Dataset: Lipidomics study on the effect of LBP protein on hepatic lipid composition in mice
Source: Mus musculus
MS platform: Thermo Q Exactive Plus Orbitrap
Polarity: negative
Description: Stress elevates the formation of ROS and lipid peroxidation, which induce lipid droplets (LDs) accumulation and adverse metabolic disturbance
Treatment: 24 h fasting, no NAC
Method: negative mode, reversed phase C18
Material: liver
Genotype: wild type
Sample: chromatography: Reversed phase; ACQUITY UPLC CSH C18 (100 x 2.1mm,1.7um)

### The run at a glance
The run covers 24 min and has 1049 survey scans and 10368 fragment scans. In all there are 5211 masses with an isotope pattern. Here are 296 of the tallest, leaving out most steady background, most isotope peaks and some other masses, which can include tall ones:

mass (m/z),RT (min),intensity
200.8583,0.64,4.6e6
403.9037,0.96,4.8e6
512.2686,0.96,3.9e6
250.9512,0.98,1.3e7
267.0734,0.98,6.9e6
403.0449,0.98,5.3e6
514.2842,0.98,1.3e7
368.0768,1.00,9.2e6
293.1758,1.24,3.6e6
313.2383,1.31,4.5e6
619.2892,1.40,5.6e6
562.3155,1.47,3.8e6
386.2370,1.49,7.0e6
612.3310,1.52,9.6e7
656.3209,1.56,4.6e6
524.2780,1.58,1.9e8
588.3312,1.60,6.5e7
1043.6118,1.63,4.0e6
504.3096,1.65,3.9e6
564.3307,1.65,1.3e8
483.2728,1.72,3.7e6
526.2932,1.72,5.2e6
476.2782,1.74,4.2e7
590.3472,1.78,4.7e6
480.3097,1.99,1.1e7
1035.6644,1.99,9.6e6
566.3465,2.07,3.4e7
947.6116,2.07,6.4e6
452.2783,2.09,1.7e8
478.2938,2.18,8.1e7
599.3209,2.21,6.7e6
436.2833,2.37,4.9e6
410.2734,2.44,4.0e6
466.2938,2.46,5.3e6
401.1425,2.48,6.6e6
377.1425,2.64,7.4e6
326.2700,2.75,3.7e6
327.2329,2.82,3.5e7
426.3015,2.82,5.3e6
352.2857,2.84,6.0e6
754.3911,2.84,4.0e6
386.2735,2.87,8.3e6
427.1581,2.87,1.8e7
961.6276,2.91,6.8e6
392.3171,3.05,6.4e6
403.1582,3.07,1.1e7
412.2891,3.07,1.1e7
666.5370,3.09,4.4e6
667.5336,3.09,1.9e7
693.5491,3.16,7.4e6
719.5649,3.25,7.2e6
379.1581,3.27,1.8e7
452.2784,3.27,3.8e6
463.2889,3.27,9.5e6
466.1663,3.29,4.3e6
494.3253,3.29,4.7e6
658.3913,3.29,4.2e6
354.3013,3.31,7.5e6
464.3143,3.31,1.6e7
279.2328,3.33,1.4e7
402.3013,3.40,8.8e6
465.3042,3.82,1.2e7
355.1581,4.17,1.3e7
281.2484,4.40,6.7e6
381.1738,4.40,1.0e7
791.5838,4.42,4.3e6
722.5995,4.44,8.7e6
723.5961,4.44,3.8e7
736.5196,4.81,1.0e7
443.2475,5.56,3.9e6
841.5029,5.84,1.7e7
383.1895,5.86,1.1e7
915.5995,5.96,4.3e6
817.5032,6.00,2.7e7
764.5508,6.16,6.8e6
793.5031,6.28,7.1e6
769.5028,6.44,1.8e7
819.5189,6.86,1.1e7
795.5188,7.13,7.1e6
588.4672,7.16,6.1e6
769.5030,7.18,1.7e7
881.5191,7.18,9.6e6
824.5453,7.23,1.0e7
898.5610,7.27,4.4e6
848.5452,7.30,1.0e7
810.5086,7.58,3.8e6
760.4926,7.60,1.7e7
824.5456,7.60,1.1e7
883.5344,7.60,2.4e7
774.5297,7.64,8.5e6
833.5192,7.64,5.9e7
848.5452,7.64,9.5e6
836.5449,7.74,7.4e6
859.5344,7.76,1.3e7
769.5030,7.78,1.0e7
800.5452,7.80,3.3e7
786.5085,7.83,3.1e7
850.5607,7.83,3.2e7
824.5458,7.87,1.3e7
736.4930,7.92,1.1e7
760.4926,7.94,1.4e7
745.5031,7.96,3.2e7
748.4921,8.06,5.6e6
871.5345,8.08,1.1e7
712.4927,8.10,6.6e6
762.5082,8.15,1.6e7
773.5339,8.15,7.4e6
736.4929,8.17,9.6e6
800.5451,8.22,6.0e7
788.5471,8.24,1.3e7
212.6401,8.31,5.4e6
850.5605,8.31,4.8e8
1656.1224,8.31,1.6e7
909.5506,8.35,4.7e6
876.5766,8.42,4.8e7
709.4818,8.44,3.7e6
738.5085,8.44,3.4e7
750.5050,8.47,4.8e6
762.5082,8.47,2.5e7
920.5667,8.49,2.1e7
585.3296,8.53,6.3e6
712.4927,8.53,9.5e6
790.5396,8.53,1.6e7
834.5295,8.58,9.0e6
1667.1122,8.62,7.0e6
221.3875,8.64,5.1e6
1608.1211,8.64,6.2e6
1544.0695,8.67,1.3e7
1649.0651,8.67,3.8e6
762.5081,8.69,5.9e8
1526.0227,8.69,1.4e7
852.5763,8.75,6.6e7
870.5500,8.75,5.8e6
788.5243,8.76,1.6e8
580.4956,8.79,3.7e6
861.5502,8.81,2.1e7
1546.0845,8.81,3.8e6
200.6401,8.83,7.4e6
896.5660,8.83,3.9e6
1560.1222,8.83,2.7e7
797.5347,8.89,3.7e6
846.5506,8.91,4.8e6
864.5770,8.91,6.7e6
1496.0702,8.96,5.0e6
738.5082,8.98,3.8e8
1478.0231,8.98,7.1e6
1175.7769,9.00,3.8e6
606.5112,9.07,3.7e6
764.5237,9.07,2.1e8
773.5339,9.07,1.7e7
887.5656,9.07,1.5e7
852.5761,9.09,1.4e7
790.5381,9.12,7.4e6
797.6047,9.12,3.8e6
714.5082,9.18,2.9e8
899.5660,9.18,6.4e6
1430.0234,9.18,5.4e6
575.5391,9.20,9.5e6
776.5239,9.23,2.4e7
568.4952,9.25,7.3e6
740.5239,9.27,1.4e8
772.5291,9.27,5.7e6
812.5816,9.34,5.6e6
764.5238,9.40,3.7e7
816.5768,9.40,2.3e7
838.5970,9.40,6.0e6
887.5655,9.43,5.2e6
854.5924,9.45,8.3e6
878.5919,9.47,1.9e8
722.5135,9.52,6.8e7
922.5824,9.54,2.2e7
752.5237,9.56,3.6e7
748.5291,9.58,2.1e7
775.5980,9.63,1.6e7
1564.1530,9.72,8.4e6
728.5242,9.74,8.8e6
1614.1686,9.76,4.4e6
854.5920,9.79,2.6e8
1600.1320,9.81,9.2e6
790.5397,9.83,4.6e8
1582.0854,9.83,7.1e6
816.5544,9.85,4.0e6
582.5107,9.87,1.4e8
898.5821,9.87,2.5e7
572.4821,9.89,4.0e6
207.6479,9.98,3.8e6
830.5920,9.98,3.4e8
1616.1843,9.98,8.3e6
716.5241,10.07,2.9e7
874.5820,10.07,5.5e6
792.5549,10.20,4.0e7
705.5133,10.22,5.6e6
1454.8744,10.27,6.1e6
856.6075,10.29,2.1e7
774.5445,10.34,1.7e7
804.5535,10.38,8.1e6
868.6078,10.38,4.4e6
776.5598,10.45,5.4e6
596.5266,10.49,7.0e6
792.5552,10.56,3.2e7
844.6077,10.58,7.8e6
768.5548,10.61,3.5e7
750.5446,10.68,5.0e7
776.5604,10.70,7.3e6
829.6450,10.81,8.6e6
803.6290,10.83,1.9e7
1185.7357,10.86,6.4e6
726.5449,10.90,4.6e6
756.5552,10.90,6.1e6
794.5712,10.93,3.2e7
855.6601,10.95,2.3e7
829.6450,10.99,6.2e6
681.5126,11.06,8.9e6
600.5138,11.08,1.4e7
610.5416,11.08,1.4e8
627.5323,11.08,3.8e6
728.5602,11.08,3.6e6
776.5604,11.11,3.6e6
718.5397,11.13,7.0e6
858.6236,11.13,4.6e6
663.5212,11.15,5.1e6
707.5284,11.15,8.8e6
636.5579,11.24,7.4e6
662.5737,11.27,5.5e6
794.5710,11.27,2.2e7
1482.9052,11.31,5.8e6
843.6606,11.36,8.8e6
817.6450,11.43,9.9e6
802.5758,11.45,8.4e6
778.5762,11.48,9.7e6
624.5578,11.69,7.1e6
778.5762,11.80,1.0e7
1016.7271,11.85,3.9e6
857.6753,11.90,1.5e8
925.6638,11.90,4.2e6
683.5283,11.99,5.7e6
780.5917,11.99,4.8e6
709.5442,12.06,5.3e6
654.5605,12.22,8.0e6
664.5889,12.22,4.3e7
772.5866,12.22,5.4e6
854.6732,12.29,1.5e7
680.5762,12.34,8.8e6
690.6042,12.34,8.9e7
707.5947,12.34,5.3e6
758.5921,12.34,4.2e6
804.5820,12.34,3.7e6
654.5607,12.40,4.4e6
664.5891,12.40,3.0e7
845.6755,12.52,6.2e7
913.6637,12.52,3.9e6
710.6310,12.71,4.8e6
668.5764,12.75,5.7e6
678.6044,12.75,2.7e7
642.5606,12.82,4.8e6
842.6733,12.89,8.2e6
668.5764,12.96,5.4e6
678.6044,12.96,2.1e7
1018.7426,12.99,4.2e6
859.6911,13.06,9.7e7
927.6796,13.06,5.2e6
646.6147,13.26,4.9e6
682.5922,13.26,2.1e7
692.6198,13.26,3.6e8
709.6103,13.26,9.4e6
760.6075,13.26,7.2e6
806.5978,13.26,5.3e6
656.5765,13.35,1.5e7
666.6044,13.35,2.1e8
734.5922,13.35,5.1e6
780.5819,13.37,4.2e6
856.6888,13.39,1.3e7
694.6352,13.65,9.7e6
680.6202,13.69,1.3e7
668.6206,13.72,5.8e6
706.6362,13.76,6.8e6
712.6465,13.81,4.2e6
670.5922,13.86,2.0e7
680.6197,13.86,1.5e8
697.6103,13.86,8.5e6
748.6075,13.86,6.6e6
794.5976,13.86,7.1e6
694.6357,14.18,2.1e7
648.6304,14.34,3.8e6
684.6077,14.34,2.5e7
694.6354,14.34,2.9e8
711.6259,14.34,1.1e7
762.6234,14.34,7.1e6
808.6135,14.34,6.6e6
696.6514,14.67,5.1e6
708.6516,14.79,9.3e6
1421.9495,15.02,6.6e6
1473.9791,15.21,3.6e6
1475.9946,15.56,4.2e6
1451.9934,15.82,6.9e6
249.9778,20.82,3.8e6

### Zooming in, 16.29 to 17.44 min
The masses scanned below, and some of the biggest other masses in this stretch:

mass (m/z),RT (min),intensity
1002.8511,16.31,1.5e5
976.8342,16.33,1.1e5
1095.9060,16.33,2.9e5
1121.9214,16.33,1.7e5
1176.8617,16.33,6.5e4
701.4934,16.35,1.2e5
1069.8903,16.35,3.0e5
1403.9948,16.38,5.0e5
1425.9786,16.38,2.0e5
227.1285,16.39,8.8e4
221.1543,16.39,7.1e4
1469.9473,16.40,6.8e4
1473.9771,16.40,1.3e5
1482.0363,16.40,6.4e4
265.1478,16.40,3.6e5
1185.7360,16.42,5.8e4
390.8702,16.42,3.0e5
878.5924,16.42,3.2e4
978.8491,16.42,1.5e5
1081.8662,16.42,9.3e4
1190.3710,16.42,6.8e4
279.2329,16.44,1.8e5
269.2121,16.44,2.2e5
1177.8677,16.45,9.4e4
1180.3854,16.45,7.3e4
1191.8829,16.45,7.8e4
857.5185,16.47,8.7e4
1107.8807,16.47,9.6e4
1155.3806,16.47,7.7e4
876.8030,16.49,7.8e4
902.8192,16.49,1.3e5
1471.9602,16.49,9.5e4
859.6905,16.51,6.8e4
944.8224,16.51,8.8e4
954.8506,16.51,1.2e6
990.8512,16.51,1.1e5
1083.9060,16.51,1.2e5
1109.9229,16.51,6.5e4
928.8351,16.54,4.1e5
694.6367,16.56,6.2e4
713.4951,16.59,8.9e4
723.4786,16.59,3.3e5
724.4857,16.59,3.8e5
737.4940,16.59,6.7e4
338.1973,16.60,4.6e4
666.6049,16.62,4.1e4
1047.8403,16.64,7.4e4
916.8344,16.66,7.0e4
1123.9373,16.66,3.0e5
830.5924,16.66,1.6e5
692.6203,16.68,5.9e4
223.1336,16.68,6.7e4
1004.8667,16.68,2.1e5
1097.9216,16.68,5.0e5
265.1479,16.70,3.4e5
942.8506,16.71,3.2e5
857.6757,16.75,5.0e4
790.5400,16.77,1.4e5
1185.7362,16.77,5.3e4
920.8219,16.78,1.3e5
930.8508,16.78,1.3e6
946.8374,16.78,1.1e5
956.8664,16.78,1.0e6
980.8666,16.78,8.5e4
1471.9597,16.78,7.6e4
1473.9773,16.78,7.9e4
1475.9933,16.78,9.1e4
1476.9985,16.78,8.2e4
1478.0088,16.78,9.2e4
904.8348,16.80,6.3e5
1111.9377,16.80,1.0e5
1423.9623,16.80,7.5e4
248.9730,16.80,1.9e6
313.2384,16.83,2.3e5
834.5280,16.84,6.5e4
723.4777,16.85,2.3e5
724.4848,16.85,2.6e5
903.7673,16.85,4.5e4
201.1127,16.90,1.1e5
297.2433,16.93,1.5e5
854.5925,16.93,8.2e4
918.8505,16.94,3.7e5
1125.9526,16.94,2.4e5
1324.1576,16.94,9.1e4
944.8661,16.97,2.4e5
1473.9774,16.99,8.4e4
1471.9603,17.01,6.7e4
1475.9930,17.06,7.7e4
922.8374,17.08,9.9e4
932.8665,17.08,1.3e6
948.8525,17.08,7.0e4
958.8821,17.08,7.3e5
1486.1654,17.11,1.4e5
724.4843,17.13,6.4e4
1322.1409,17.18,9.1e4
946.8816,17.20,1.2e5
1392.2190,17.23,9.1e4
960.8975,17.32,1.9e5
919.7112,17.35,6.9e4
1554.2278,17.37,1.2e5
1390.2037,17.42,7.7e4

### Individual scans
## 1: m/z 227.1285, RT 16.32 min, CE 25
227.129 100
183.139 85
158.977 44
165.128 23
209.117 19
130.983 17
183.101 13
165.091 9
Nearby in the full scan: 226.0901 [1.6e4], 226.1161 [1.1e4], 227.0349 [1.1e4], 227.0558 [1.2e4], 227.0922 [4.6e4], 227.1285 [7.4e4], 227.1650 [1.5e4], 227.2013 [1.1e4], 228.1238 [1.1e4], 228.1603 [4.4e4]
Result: Mass differences fit CO2 to 183.139. Fragments: 183.139 C11H19O2-, 165.128 C11H17O-. Tentatively the lipid FA 12:2;O2 (C12H20O4, [M-H]-). Estimated probability 0.53. The spectrum may be mixed.

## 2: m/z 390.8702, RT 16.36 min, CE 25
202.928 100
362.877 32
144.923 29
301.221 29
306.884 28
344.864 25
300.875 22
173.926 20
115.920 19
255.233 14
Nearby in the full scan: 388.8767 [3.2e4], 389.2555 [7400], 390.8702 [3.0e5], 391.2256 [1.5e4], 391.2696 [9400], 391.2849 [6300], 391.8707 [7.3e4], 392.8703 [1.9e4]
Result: Likely inorganic or metal-containing ion. Estimated probability 0.80.

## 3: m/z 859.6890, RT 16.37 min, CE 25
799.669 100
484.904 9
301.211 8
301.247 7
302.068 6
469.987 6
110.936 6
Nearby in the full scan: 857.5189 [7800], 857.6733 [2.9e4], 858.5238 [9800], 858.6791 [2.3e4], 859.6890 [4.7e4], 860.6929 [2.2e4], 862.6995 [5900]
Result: Likely the lipid SM 42:1;O2 (C47H95N2O6P, [M+HCOO]-). This scan alone may not settle the call. Estimated probability 0.73.

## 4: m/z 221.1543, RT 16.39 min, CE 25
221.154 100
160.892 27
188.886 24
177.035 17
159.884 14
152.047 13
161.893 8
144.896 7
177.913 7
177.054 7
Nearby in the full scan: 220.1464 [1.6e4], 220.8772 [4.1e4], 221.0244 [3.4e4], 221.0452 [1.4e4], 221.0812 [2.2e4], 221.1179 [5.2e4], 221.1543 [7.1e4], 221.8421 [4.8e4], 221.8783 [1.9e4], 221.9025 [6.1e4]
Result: Ion formula probably C14H21O2-. May be an in-source fragment. The spectrum may be mixed.

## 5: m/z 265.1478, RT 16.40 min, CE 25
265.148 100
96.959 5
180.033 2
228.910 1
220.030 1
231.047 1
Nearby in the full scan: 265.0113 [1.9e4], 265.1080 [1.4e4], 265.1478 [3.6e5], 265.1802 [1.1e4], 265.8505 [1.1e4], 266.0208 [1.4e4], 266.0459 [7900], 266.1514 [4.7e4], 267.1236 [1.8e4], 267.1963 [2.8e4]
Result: Ion formula probably C12H25O4S-. Estimated probability 0.52.

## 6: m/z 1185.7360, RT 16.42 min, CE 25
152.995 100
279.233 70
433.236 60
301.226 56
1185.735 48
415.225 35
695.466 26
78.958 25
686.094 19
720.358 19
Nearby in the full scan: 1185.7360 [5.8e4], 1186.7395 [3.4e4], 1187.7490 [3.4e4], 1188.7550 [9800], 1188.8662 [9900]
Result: Likely formula C63H112O16P2 ([M-H]-, ion C63H111O16P2-). This scan alone may not settle the call. Estimated probability 0.75.
Candidates for C63H112O16P2 [M-H]-, with the chance of each:
CCCCCC=CCC=CCCCCCCCC(=O)OCC(O)COP(=O)(O)OCC(O)COP(=O)(O)OCC(COC(=O)CCCCCCCC=CCC=CCCCCC)OC(=O)CCCCCCCC=CCC=CCCCCC, p=28%
CCC=CCC=CCC=CCCCCCCCC(=O)OC(COC(=O)CCCCCCCCCC=CCCCCCC)COP(=O)(O)OCC(O)COP(=O)(O)OCC(O)COC(=O)CCCCCCCC=CCC=CCCCCC, p=3%
1,2,2'-trilinoleoyl-,1'-monolysocardiolipin, CCCCCC=CCC=CCCCCCCCC(=O)OCC(COP(=O)(O)OCC(O)COP(=O)(O)OCC(CO)OC(=O)CCCCCCCC=CCC=CCCCCC)OC(=O)CCCCCCCC=CCC=CCCCCC, p=3%
none of these, p=66%

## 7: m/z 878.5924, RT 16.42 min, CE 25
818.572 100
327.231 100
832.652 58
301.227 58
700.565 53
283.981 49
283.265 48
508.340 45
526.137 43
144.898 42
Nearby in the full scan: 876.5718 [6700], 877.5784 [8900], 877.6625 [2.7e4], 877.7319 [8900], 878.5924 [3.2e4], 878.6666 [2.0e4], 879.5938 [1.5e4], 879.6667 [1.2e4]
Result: Lipid: PC 18:0_22:6 (C48H84NO8P, [M+HCOO]-). Double-bond positions are not determined.

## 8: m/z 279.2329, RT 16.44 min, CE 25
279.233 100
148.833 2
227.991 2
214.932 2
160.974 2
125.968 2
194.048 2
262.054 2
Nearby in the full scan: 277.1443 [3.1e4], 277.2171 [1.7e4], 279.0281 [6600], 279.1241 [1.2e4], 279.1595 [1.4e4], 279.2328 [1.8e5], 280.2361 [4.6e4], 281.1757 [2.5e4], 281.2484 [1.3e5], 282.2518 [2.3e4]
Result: Ion formula probably C18H31O2-. Another ion of the same compound would help confirm this.

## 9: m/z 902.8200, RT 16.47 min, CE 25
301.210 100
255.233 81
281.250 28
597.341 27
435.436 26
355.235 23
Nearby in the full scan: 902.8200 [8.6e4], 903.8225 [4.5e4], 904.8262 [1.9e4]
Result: Ion formula probably C57H108NO6-. This scan alone may not settle the call. Some main peaks are unassigned, so the spectrum may be mixed.

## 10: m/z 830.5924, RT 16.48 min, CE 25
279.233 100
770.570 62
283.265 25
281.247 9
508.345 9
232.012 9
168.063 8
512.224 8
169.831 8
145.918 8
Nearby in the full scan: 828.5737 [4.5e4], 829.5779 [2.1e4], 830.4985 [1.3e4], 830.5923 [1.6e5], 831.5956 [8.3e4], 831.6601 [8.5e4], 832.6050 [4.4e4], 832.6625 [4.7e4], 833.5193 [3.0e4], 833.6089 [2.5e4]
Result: phosphatidylcholine; PC 36:2; C44H84NO8P; [M+HCOO]-.

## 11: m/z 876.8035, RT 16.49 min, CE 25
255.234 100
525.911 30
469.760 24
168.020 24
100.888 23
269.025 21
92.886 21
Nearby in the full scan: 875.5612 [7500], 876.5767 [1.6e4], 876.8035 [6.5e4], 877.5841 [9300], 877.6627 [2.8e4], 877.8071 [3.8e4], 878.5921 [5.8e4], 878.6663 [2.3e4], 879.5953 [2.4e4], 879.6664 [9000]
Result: Ion formula probably C55H106NO6-.

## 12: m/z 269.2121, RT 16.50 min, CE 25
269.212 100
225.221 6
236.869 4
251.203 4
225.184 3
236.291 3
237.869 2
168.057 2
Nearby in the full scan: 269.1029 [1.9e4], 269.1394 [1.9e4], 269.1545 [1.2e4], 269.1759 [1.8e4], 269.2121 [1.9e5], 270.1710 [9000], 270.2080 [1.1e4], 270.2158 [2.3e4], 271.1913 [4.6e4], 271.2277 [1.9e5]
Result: The ion is C16H29O3-.

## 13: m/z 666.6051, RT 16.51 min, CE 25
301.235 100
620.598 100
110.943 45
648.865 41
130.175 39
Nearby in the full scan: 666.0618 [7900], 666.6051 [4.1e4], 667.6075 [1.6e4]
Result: Mass differences fit CH2O2 to 620.598. Ion formula probably C41H80NO5-. Some main peaks are unassigned, so the spectrum may be mixed.

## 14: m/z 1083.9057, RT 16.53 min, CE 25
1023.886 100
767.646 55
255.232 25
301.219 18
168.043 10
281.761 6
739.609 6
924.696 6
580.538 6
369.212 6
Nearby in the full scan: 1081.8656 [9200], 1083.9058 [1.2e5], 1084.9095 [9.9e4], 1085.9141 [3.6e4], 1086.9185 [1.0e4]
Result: Ion formula probably C63H124N2O9P-. This scan alone may not settle the call. Estimated probability 0.73.

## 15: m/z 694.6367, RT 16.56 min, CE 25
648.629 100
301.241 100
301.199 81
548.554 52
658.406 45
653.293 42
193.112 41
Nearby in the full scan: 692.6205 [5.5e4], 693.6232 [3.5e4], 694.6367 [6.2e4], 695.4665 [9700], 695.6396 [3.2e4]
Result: Mass differences fit CH2O2 to 648.629. Ion formula probably C43H84NO5-. Estimated probability 0.72. Likely class: Sphingolipids.

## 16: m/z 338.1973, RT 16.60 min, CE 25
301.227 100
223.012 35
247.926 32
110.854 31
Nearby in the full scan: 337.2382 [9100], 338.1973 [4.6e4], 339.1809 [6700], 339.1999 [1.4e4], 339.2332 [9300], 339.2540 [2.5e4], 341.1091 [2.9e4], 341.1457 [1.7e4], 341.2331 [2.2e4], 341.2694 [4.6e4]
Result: Ion formula probably C18H28NO5-. Some main peaks are unassigned, so the spectrum may be mixed.

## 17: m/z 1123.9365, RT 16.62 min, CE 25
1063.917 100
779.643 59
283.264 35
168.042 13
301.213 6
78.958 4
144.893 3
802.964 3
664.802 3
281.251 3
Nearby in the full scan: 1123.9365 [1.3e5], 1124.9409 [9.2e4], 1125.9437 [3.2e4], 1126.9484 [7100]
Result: Assigned ions: 1063.917 C64H124N2O7P-, 779.643 C46H88N2O5P-, 283.264 C18H35O2-. Ion formula probably C66H128N2O9P-. Estimated probability 0.67.
Candidates for C65H127N2O7P [M+HCOO]-, with the chance of each:
CCCCCCCCC=CCCCCCCCCCCCCCC(=O)NC(COP(=O)([O-])OCC[N+](C)(C)C)C(C=CCCCCCCCCCCCCC)OC(=O)CCCCCCCCCCCCCCCCC, p=11%
CCCCCCCCC=CCCCCCCCCCCCCCCCC(=O)NC(COP(=O)([O-])OCC[N+](C)(C)C)C(C=CCCCCCCCCCCC)OC(=O)CCCCCCCCCCCCCCCCC, p=8%
none of these, p=81%

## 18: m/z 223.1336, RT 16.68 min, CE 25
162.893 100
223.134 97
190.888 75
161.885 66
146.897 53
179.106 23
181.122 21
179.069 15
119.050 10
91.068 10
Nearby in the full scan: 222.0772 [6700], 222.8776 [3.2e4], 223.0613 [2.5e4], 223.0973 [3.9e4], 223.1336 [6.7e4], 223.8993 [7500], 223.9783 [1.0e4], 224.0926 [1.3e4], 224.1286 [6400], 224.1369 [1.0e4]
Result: No confident formula. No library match. The spectrum may be mixed.

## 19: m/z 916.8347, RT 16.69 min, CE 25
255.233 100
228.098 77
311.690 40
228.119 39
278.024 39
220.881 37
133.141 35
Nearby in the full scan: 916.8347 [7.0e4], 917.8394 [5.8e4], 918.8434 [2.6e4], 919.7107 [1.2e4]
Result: Ion formula probably C58H110NO6-.

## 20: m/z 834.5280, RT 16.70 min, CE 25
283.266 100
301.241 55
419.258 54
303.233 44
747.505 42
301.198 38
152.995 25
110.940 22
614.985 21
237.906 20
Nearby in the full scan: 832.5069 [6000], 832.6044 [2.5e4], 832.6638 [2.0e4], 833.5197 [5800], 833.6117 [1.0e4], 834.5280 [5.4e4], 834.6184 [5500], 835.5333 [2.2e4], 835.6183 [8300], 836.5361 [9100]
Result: The ion is C46H77NO10P-. This scan alone may not settle the call.

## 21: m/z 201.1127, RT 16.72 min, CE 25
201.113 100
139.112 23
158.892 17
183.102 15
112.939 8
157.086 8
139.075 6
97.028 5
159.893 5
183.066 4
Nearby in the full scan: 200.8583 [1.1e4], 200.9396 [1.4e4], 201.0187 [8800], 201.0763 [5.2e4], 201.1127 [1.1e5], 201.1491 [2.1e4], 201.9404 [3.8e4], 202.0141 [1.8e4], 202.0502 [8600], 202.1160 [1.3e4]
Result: Mass differences fit H2O to 183.102. Ion formula probably C10H17O4-. This scan alone may not settle the call. The spectrum may be mixed.

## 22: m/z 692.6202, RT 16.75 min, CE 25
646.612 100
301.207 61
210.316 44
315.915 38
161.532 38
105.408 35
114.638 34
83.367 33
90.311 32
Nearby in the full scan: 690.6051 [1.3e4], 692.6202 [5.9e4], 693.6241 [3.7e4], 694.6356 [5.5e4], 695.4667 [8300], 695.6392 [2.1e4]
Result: The ion is C43H82NO5-. Some main peaks are unassigned, so the spectrum may be mixed.

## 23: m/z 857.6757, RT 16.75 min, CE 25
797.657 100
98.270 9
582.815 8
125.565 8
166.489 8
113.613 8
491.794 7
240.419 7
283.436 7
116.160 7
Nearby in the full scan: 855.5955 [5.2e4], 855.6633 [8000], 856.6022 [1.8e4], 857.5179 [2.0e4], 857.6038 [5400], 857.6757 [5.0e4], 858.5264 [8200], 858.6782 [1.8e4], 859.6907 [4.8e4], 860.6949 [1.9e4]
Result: The ion is C48H94N2O8P-.

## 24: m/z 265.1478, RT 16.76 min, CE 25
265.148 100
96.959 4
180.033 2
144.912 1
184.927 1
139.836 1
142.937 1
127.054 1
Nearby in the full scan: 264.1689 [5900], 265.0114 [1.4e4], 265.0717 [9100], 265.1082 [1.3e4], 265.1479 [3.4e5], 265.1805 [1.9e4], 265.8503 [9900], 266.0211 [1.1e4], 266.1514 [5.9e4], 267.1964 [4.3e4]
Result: Ion formula probably C12H25O4S-. This scan alone may not settle the call.

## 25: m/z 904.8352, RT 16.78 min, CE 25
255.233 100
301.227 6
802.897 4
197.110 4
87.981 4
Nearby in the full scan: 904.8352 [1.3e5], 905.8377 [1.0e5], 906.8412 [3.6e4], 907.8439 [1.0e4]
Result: Ion formula probably C57H110NO6-. Estimated probability 0.84.

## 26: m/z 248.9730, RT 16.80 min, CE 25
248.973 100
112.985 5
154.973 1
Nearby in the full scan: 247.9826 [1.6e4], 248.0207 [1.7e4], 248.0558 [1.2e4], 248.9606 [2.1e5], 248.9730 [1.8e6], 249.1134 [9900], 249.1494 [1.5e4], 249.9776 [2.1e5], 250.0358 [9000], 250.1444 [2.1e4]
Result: Likely inorganic or metal-containing ion. This scan alone may not settle the call. Estimated probability 0.78.

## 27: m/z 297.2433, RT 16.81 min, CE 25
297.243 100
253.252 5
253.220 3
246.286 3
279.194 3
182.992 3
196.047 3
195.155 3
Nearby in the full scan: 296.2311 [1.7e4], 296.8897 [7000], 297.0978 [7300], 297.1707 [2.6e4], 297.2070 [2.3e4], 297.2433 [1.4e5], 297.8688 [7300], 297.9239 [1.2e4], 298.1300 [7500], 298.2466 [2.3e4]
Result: Mass differences fit CO2 to 253.252. The ion is C18H33O3-. This scan alone may not settle the call.

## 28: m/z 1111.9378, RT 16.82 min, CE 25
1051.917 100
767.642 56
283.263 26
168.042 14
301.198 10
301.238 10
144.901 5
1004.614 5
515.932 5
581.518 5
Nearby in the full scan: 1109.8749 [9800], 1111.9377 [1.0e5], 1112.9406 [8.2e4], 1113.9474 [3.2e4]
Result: Assigned ions: 1051.917 C63H124N2O7P-, 767.642 C45H88N2O5P-, 283.263 C18H35O2-, 168.042 C4H11NO4P-. Ion formula probably C65H128N2O9P-. Estimated probability 0.58.
Candidates for C64H127N2O7P [M+HCOO]-, with the chance of each:
CCCCCCCCCCCCC=CC(OC(=O)CCCCCCCCCCCCCCCCC)C(COP(=O)([O-])OCC[N+](C)(C)C)NC(=O)CCCCCCCCCCCCCCCCCCCCCCC, p=25%
none of these, p=75%

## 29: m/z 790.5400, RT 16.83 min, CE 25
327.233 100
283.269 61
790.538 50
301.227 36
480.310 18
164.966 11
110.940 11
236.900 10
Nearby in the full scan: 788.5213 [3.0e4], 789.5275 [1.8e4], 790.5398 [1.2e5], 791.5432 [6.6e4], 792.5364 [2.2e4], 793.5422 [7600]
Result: Fragments: 480.310 C23H47NO7P-, 327.233 C22H31O2-. Likely formula C45H78NO8P ([M-H]-, ion C45H77NO8P-).

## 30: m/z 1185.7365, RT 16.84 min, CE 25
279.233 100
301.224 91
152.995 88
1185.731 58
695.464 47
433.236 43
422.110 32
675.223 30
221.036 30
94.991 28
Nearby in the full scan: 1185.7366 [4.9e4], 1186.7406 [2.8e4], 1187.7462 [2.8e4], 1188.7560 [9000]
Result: Likely formula C63H112O16P2 ([M-H]-, ion C63H111O16P2-). This scan alone may not settle the call. Estimated probability 0.75.
Candidates for C63H112O16P2 [M-H]-, with the chance of each:
CCCCCC=CCC=CCCCCCCCC(=O)OCC(O)COP(=O)(O)OCC(O)COP(=O)(O)OCC(COC(=O)CCCCCCCC=CCC=CCCCCC)OC(=O)CCCCCCCC=CCC=CCCCCC, p=28%
1,2,2'-trilinoleoyl-,1'-monolysocardiolipin, CCCCCC=CCC=CCCCCCCCC(=O)OCC(COP(=O)(O)OCC(O)COP(=O)(O)OCC(CO)OC(=O)CCCCCCCC=CCC=CCCCCC)OC(=O)CCCCCCCC=CCC=CCCCCC, p=5%
none of these, p=67%

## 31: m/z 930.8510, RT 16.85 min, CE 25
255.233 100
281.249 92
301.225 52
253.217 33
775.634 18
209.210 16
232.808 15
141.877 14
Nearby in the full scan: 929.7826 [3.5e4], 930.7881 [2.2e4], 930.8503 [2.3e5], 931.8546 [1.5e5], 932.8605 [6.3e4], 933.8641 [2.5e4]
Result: Ion formula probably C59H112NO6-. This scan alone may not settle the call. Estimated probability 0.73.

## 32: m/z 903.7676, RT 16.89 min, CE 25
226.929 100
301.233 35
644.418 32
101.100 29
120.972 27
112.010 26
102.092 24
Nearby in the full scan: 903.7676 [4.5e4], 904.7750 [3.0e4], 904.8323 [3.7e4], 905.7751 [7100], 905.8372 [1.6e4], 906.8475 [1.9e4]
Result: Ion formula probably C56H103O8-. This scan alone may not settle the call. Some main peaks are unassigned, so the spectrum may be mixed.

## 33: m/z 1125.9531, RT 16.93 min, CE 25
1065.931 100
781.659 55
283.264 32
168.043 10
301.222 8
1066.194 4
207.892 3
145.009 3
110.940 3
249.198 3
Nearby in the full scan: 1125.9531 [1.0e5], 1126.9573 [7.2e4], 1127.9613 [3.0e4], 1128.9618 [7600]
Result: Mass differences fit C2H4O2 to 1065.931. Peaks explained: 1065.931 C64H126N2O7P-, 781.659 C46H90N2O5P-. [M+HCOO]- of C65H129N2O7P; a weak lead is CCCCCCCCCCCCCC=CC(OC(=O)CCCCCCCCCCCCCCCCC)C(COP(=O)([O-])OCC[N+](C)(C)C)NC(=O)CCCCCCCCCCCCCCCCCCCCCCC or something close to it. Estimated probability 0.51.
Candidates for C65H129N2O7P [M+HCOO]-, with the chance of each:
CCCCCCCCCCCCCC=CC(OC(=O)CCCCCCCCCCCCCCCCC)C(COP(=O)([O-])OCC[N+](C)(C)C)NC(=O)CCCCCCCCCCCCCCCCCCCCCCC, p=16%
CCCCCCCCCCCC=CC(OC(=O)CCCCCCCCCCCCCCCCC)C(COP(=O)([O-])OCC[N+](C)(C)C)NC(=O)CCCCCCCCCCCCCCCCCCCCCCCCC, p=7%
none of these, p=77%

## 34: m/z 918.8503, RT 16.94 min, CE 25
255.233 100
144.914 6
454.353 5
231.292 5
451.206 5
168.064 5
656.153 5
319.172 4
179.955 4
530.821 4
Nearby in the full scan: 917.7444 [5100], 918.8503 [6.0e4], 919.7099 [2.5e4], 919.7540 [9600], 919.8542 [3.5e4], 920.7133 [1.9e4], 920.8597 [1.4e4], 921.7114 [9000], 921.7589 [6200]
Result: Fragments: 454.353 C26H48NO5-, 255.233 C16H31O2-. Ion formula probably C58H112NO6-. Estimated probability 0.82.

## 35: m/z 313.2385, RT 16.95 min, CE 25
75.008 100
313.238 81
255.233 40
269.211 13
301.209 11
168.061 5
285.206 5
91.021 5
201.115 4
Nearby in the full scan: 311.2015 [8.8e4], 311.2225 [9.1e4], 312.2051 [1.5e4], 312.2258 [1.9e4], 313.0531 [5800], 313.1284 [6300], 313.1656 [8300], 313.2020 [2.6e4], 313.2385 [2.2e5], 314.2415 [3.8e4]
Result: Likely formula C18H34O4 ([M-H]-, ion C18H33O4-).

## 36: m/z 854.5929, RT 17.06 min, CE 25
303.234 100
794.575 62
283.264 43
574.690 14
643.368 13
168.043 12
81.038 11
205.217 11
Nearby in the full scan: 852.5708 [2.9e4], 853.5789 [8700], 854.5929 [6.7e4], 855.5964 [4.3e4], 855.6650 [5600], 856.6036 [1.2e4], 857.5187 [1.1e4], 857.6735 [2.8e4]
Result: Assigned ions: 283.264 C18H35O2-, 168.043 C4H11NO4P-. Lipid PC 38:4 (C46H84NO8P, [M+HCOO]-); chains and positions are not fixed. Estimated probability 0.95.

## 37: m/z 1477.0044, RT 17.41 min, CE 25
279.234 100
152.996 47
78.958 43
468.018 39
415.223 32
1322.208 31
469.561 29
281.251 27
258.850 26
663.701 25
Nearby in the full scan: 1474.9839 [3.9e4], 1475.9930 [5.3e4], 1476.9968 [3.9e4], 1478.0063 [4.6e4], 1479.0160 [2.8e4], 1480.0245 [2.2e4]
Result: Ion formula probably C83H145O17P2-. The selected precursor is its M+1 isotope peak.

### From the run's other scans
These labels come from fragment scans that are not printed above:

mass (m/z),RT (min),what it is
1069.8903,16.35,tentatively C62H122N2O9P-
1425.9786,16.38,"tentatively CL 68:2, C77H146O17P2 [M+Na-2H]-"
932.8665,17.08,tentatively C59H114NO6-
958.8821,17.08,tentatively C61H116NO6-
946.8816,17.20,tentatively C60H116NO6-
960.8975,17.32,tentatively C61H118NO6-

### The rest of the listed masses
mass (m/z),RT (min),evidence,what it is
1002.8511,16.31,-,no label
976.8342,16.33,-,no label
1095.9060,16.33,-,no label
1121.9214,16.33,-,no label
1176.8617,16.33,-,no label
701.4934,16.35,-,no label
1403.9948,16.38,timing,probably [M-H]- of the molecule that gives 1425.9786 (tentatively CL 68:2)
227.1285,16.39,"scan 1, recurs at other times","tentatively FA 12:2;O2, C12H20O4 [M-H]- (the spectrum may be mixed) (perhaps background, or a peak's tail)"
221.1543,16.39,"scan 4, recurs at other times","tentatively C14H21O2- (the spectrum may be mixed) (perhaps background, or a peak's tail)"
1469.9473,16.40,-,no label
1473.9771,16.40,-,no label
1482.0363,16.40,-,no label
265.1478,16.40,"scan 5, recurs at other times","tentatively C12H25O4S- (perhaps background, or a peak's tail)"
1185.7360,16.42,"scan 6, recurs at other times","probably C63H112O16P2 [M-H]- (perhaps background, or a peak's tail)"
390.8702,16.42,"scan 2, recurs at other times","probably an inorganic or metal-containing ion (perhaps background, or a peak's tail)"
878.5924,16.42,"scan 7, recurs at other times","PC 18:0_22:6, C48H84NO8P [M+HCOO]- (perhaps background, or a peak's tail)"
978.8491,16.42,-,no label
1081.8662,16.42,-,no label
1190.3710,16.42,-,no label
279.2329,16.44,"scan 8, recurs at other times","tentatively C18H31O2- (perhaps background, or a peak's tail)"
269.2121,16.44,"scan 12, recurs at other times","probably C16H29O3- (perhaps background, or a peak's tail)"
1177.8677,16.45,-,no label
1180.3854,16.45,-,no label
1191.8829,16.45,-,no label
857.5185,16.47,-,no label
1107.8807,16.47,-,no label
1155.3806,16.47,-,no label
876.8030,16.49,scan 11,tentatively C55H106NO6-
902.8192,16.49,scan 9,tentatively C57H108NO6- (the spectrum may be mixed)
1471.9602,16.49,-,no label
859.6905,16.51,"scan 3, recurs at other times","likely SM 42:1;O2, C47H95N2O6P [M+HCOO]- (perhaps background, or a peak's tail)"
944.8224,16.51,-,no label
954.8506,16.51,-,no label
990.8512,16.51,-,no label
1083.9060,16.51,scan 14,tentatively C63H124N2O9P-
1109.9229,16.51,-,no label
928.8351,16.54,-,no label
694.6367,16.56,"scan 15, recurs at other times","tentatively C43H84NO5- (perhaps background, or a peak's tail)"
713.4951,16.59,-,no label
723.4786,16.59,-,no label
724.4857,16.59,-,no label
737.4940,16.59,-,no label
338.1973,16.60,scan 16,tentatively C18H28NO5- (the spectrum may be mixed)
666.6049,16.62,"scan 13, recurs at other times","tentatively C41H80NO5- (the spectrum may be mixed) (perhaps background, or a peak's tail)"
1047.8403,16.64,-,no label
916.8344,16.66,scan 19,tentatively C58H110NO6-
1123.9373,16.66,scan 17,tentatively C66H128N2O9P-
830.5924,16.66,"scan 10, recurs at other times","PC 36:2, C44H84NO8P [M+HCOO]- (perhaps background, or a peak's tail)"
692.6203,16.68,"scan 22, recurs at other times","probably C43H82NO5- (the spectrum may be mixed) (perhaps background, or a peak's tail)"
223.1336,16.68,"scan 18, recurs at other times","no label (perhaps background, or a peak's tail)"
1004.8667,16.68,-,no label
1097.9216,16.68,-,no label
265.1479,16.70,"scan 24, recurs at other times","tentatively C12H25O4S- (perhaps background, or a peak's tail)"
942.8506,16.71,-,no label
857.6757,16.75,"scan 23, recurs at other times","probably C48H94N2O8P- (perhaps background, or a peak's tail)"
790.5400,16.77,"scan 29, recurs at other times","probably C45H78NO8P [M-H]- (perhaps background, or a peak's tail)"
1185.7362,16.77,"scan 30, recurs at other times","probably C63H112O16P2 [M-H]- (perhaps background, or a peak's tail)"
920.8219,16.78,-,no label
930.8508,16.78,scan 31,tentatively C59H112NO6-
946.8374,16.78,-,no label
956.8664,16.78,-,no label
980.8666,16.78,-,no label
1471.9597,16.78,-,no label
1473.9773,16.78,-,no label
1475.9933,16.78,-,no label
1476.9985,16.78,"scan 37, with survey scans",probably an isotope peak of 1475.9930
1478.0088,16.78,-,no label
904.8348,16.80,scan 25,tentatively C57H110NO6-
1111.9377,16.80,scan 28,tentatively C65H128N2O9P-
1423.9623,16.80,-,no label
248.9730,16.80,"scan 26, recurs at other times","probably an inorganic or metal-containing ion (perhaps background, or a peak's tail)"
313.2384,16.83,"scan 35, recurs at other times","probably C18H34O4 [M-H]- (perhaps background, or a peak's tail)"
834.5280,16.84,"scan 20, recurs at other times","probably C46H77NO10P- (perhaps background, or a peak's tail)"
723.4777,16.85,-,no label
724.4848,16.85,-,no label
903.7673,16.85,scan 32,tentatively C56H103O8- (the spectrum may be mixed)
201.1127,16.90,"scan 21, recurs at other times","tentatively C10H17O4- (the spectrum may be mixed) (perhaps background, or a peak's tail)"
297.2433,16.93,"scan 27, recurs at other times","probably C18H33O3- (perhaps background, or a peak's tail)"
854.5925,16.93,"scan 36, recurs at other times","PC 38:4, C46H84NO8P [M+HCOO]- (perhaps background, or a peak's tail)"
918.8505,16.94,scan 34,tentatively C58H112NO6-
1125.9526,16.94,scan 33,"tentatively CCCCCCCCCCCCCC=CC(OC(=O)CCCCCCCCCCCCCCCCC)C(COP(=O)([O-])OCC[N+](C)(C)C)NC(=O)CCCCCCCCCCCCCCCCCCCCCCC or an isomer, C65H129N2O7P [M+HCOO]-"
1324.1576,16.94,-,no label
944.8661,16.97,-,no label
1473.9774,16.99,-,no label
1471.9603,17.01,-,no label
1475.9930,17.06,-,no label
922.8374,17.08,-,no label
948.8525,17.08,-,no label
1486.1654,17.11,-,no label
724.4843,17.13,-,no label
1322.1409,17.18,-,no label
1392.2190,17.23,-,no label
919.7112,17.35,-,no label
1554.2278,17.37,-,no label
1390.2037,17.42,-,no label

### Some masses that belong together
- At 16.38 min, 2 masses probably come from one molecule, tentatively CL 68:2 (C77H146O17P2): 1425.9786 [M+Na-2H]- and 1403.9948 [M-H]-.